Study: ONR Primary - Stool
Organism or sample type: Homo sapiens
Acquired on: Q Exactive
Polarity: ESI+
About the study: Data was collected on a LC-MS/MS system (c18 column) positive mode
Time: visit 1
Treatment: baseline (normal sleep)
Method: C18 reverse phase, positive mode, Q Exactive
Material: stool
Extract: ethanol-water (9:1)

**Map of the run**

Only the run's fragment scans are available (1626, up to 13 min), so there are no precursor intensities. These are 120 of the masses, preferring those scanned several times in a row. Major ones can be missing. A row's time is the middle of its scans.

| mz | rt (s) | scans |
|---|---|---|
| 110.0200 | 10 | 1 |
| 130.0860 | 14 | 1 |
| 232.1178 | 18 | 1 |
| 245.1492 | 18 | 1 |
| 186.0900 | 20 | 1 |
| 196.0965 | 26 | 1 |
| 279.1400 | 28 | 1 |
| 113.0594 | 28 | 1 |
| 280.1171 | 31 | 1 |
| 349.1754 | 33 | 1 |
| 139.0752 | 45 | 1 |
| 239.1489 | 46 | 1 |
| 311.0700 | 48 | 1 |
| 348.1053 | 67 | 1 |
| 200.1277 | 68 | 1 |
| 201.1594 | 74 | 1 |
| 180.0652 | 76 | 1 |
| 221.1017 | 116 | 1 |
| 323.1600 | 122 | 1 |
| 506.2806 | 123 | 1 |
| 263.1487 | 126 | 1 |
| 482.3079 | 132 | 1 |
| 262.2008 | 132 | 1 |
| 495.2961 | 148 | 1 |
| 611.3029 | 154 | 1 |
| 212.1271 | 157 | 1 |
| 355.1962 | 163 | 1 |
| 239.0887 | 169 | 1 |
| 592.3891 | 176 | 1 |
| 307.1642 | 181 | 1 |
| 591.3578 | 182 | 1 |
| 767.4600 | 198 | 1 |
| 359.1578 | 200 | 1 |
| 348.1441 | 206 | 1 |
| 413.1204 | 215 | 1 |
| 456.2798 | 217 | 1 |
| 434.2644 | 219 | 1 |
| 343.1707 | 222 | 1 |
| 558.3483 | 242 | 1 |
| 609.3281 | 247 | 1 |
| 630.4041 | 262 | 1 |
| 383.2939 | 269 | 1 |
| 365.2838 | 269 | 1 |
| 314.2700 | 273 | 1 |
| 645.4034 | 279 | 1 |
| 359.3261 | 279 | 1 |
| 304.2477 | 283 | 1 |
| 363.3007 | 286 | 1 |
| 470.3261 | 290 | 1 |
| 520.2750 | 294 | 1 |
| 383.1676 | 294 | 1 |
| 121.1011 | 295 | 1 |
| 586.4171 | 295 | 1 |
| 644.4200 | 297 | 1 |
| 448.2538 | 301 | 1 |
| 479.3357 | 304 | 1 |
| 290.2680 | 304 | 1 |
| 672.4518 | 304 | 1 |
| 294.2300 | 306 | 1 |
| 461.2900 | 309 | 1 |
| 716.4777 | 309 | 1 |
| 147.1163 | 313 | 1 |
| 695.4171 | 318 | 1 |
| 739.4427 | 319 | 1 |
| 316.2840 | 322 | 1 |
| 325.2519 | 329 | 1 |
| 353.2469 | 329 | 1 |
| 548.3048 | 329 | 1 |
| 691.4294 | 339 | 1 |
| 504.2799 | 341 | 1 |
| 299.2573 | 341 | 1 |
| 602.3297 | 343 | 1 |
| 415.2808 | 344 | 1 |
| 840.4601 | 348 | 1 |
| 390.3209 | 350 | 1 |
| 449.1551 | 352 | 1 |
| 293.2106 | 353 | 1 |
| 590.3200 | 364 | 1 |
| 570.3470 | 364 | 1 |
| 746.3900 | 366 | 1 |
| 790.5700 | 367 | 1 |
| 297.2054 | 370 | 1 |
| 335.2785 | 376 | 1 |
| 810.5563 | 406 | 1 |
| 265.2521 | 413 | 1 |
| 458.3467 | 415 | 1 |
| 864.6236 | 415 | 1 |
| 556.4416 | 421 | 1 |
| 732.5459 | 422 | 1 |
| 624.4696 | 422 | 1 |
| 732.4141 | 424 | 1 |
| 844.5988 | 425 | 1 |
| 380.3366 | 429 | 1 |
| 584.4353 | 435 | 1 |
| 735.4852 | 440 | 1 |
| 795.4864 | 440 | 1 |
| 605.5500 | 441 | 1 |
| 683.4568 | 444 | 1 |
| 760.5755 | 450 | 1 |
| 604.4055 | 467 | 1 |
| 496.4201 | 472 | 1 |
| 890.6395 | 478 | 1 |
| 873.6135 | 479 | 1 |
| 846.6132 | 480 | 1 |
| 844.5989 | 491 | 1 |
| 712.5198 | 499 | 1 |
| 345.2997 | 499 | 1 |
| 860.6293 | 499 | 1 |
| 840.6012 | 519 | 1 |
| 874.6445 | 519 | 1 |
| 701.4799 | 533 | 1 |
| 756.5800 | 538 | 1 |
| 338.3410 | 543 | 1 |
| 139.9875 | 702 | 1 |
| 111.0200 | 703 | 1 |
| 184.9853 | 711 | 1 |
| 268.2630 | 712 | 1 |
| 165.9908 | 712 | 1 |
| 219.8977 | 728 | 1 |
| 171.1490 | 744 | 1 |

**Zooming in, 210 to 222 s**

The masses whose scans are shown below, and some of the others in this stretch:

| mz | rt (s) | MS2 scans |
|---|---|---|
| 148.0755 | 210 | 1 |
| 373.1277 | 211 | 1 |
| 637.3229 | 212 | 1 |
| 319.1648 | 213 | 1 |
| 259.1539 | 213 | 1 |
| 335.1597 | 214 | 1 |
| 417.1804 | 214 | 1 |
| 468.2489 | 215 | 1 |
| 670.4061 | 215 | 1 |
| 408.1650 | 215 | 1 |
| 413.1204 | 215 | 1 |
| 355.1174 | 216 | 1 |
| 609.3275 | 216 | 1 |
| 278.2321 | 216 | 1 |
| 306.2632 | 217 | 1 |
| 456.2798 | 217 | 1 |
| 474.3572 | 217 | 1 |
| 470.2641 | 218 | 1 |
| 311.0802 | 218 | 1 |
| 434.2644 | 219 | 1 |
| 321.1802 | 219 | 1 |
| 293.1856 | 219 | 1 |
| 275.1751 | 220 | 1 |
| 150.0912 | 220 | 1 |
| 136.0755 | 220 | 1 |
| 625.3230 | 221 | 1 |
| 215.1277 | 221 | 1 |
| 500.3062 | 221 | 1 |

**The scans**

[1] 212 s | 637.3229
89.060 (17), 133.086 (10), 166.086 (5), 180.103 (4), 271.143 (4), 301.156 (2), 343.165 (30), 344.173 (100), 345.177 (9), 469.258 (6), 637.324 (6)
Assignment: Ion formula probably C34H45N4O8+. Another ion of the same compound would help confirm this. Confidence 0.68.

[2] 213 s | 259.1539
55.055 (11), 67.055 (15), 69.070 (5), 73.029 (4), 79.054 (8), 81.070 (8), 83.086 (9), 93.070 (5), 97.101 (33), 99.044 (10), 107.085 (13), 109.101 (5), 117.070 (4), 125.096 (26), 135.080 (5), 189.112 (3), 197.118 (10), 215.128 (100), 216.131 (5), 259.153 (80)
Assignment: Precursor loses C6H10O5 to 97.101. [M+H]+ of C13H22O5; best candidate, uncertain: 1,4,7-trioxacyclohexadecane-8,16-dione, O=C1CCCCCCCC(=O)OCCOCCO1. Confidence 0.54.
Chance of each structure: 1,4,7-trioxacyclohexadecane-8,16-dione, O=C1CCCCCCCC(=O)OCCOCCO1 as [M+H]+, p=54% | 9-[2-(2-hydroxyethoxy)ethoxy]-9-oxononanoic acid, O=C(O)CCCCCCCC(=O)OCCOCCO as [M+H-H2O]+, p=5% | bis(2-hydroxyethyl) nonanedioate, O=C(CCCCCCCC(=O)OCCO)OCCO as [M+H-H2O]+, p=4% | something else, p=37%

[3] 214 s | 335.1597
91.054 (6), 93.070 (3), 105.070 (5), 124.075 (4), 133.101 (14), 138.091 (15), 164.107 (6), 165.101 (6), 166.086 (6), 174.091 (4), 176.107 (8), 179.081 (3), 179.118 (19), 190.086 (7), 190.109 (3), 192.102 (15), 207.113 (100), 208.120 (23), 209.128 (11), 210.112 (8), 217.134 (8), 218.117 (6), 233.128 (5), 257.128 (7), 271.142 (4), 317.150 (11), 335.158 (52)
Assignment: Assigned product ions: 317.150 C17H21N2O4+, 209.128 C11H17N2O2+, 207.113 C11H15N2O2+, 192.102 C11H14NO2+, 179.118 C10H15N2O+, 138.091 C8H12NO+. Likely formula C17H22N2O5 ([M+H]+, ion C17H23N2O5+). Confidence 0.81.

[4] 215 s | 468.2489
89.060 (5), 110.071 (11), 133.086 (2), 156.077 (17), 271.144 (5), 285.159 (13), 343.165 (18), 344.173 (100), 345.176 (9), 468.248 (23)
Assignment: Small ions: 156.077 C6H10N3O2+, 110.071 C5H8N3+, 89.060 C4H9O2+. Tentative formulas, best first: C26H34N3O5+, score 0.79. The first would be C26H33N3O5 as [M+H]+.

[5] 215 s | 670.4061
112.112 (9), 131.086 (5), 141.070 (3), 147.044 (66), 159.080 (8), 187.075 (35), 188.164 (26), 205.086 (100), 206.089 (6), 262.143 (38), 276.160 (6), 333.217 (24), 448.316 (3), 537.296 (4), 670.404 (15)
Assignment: Small ions: 131.086 C10H11+, 112.112 C7H14N+.

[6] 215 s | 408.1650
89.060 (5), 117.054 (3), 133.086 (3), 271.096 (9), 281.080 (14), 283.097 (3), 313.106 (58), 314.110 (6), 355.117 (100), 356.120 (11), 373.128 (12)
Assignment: Precursor loses H2O + NH3 to 373.128. Assigned ions: 355.117 C20H19O6+, 313.106 C18H17O5+, 281.080 C17H13O4+. [M+NH4]+ of C20H22O8; best candidate, uncertain: COc1cc(CCC(=O)O)cc(-c2cc(CCC(=O)O)cc(OC)c2O)c1O. Confidence 0.63.
Chance of each structure for C20H22O8 [M+NH4]+: COc1cc(CCC(=O)O)cc(-c2cc(CCC(=O)O)cc(OC)c2O)c1O, p=63% | something else, p=37%

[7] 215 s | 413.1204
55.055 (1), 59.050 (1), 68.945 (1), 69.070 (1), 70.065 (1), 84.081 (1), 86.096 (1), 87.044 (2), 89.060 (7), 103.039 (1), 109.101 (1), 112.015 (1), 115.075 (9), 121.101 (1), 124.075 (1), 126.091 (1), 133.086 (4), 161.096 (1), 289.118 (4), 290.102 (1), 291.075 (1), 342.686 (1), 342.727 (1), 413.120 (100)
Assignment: Comes out with scan 6, and the two masses fit one molecule, C20H22O8, as [M+NH4]+ there and [M+Na]+ here. Going by this scan only: Small ions: 126.091 C7H12NO+, 121.101 C9H13+, 115.075 C6H11O2+, 89.060 C4H9O2+, 87.044 C4H7O2+. Possible markers: 89.060 (polyethylene glycol unit).

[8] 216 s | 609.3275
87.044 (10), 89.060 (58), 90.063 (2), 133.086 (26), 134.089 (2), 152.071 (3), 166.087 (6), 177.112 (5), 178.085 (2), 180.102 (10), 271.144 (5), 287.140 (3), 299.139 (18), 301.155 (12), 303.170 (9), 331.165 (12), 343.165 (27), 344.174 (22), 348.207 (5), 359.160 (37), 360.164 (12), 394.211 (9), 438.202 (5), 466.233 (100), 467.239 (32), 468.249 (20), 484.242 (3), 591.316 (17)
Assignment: Fragment formulas: 466.233 C26H32N3O5+, 359.160 C19H23N2O5+, 343.165 C19H23N2O4+. Likely formula C33H44N4O7 ([M+H]+, ion C33H45N4O7+). Confidence 0.94. Likely class: Tetrapyrroles and derivatives.

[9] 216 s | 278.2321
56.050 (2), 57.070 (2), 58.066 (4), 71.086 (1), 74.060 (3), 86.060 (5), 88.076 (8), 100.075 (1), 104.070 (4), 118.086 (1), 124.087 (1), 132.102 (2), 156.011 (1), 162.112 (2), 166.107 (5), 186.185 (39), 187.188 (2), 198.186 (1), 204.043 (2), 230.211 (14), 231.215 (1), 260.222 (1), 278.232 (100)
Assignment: Ion formula C14H32NO4+; adduct and structure open. Confidence 0.97. Likely class: Organonitrogen compounds.

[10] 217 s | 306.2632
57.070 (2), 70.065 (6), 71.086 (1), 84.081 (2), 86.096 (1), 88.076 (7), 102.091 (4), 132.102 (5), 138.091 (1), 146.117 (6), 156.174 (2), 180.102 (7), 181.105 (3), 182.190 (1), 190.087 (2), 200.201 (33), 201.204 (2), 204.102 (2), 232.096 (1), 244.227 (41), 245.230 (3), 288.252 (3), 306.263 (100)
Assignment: Ion formula C16H36NO4+; adduct and structure open. Confidence 0.99.

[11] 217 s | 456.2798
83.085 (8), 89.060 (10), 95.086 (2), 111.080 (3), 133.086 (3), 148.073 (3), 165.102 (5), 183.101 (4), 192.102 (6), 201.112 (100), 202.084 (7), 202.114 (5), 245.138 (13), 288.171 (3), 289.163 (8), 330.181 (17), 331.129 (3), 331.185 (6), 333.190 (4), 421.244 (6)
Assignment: Likely formula C20H38O10 ([M+NH4]+, ion C20H42NO10+). Confidence 0.95.
Chance of each structure for C20H38O10 [M+NH4]+: O=C(O)CCCCCCC(=O)OCCOCCOCCOCCOCCOCCO (in silico), p=18% | something else, p=82%

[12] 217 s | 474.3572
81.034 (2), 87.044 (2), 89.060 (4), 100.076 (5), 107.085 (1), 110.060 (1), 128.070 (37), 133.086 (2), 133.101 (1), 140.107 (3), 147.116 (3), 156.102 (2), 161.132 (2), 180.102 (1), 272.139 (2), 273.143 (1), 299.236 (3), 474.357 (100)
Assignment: Fragments: 156.102 C8H14NO2+, 147.116 C11H15+, 140.107 C8H14NO+, 128.070 C6H10NO2+, 100.076 C5H10NO+, 81.034 C5H5O+. Ion formula C29H48NO4+; adduct and structure open. Confidence 0.93.

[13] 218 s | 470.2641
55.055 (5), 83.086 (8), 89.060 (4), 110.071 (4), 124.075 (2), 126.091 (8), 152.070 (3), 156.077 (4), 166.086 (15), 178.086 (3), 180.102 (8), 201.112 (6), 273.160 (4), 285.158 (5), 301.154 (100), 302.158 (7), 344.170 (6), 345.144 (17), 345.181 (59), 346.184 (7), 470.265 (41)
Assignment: Small ions: 166.086 C9H12NO2+, 126.091 C7H12NO+, 83.086 C6H11+, 55.055 C4H7+. Tentative formulas, best first: C26H36N3O5+, score 0.48.

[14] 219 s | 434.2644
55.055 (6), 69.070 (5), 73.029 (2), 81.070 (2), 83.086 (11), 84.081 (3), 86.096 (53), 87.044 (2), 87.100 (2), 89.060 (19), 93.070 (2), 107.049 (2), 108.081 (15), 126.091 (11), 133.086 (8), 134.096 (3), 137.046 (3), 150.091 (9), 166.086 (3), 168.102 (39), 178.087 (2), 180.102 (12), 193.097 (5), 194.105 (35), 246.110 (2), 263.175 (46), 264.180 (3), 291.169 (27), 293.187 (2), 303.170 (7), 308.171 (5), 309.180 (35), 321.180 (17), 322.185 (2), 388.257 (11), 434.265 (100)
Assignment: Fragment formulas: 263.175 C15H23N2O2+, 168.102 C9H14NO2+, 86.096 C5H12N+. Ion formula C23H36N3O5+; adduct and structure open. Confidence 0.98.

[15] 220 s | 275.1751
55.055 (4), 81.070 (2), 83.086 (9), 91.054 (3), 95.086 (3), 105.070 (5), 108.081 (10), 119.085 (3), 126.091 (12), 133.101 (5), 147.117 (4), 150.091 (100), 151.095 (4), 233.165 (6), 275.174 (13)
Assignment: Ion formula probably C16H23N2O2+. May be an in-source fragment. Confidence 0.73.

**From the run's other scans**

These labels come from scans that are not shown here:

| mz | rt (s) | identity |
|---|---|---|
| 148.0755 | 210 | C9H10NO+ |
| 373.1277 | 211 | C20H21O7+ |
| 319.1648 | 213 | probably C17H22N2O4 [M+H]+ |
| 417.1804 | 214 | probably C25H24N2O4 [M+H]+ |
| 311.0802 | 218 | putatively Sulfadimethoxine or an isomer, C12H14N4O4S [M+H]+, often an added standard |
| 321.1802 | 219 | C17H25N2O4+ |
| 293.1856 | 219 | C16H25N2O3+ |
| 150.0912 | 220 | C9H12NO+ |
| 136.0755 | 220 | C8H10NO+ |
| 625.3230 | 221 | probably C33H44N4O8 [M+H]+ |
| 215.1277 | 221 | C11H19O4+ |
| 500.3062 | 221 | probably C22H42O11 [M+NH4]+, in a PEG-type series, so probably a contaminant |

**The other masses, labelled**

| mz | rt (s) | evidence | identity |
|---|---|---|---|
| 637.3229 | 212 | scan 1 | tentatively C34H45N4O8+ |
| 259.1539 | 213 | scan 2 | tentatively 1,4,7-trioxacyclohexadecane-8,16-dione, C13H22O5 [M+H]+, usually a lab contaminant |
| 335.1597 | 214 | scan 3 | probably C17H22N2O5 [M+H]+ |
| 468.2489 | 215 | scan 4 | not assigned |
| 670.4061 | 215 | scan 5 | not assigned |
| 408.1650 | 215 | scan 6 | tentatively COc1cc(CCC(=O)O)cc(-c2cc(CCC(=O)O)cc(OC)c2O)c1O, C20H22O8 [M+NH4]+ |
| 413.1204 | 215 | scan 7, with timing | probably [M+Na]+ of the molecule that gives 408.1650 (C20H22O8) |
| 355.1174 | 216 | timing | probably [M+H-2H2O]+ of the molecule that gives 408.1650 (C20H22O8) |
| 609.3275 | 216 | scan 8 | probably C33H44N4O7 [M+H]+ |
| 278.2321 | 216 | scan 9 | C14H32NO4+ |
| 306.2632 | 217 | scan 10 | C16H36NO4+ |
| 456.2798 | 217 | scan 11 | probably C20H38O10 [M+NH4]+, in a PEG-type series, so probably a contaminant |
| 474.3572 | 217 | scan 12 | C29H48NO4+ |
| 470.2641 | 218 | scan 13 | not assigned |
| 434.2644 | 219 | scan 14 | C23H36N3O5+ |
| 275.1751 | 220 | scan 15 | tentatively C16H23N2O2+ |

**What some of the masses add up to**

- At 215 s, 3 masses probably come from one molecule, tentatively COc1cc(CCC(=O)O)cc(-c2cc(CCC(=O)O)cc(OC)c2O)c1O (C20H22O8): 408.1650 [M+NH4]+, 413.1204 [M+Na]+ and 355.1174 [M+H-2H2O]+.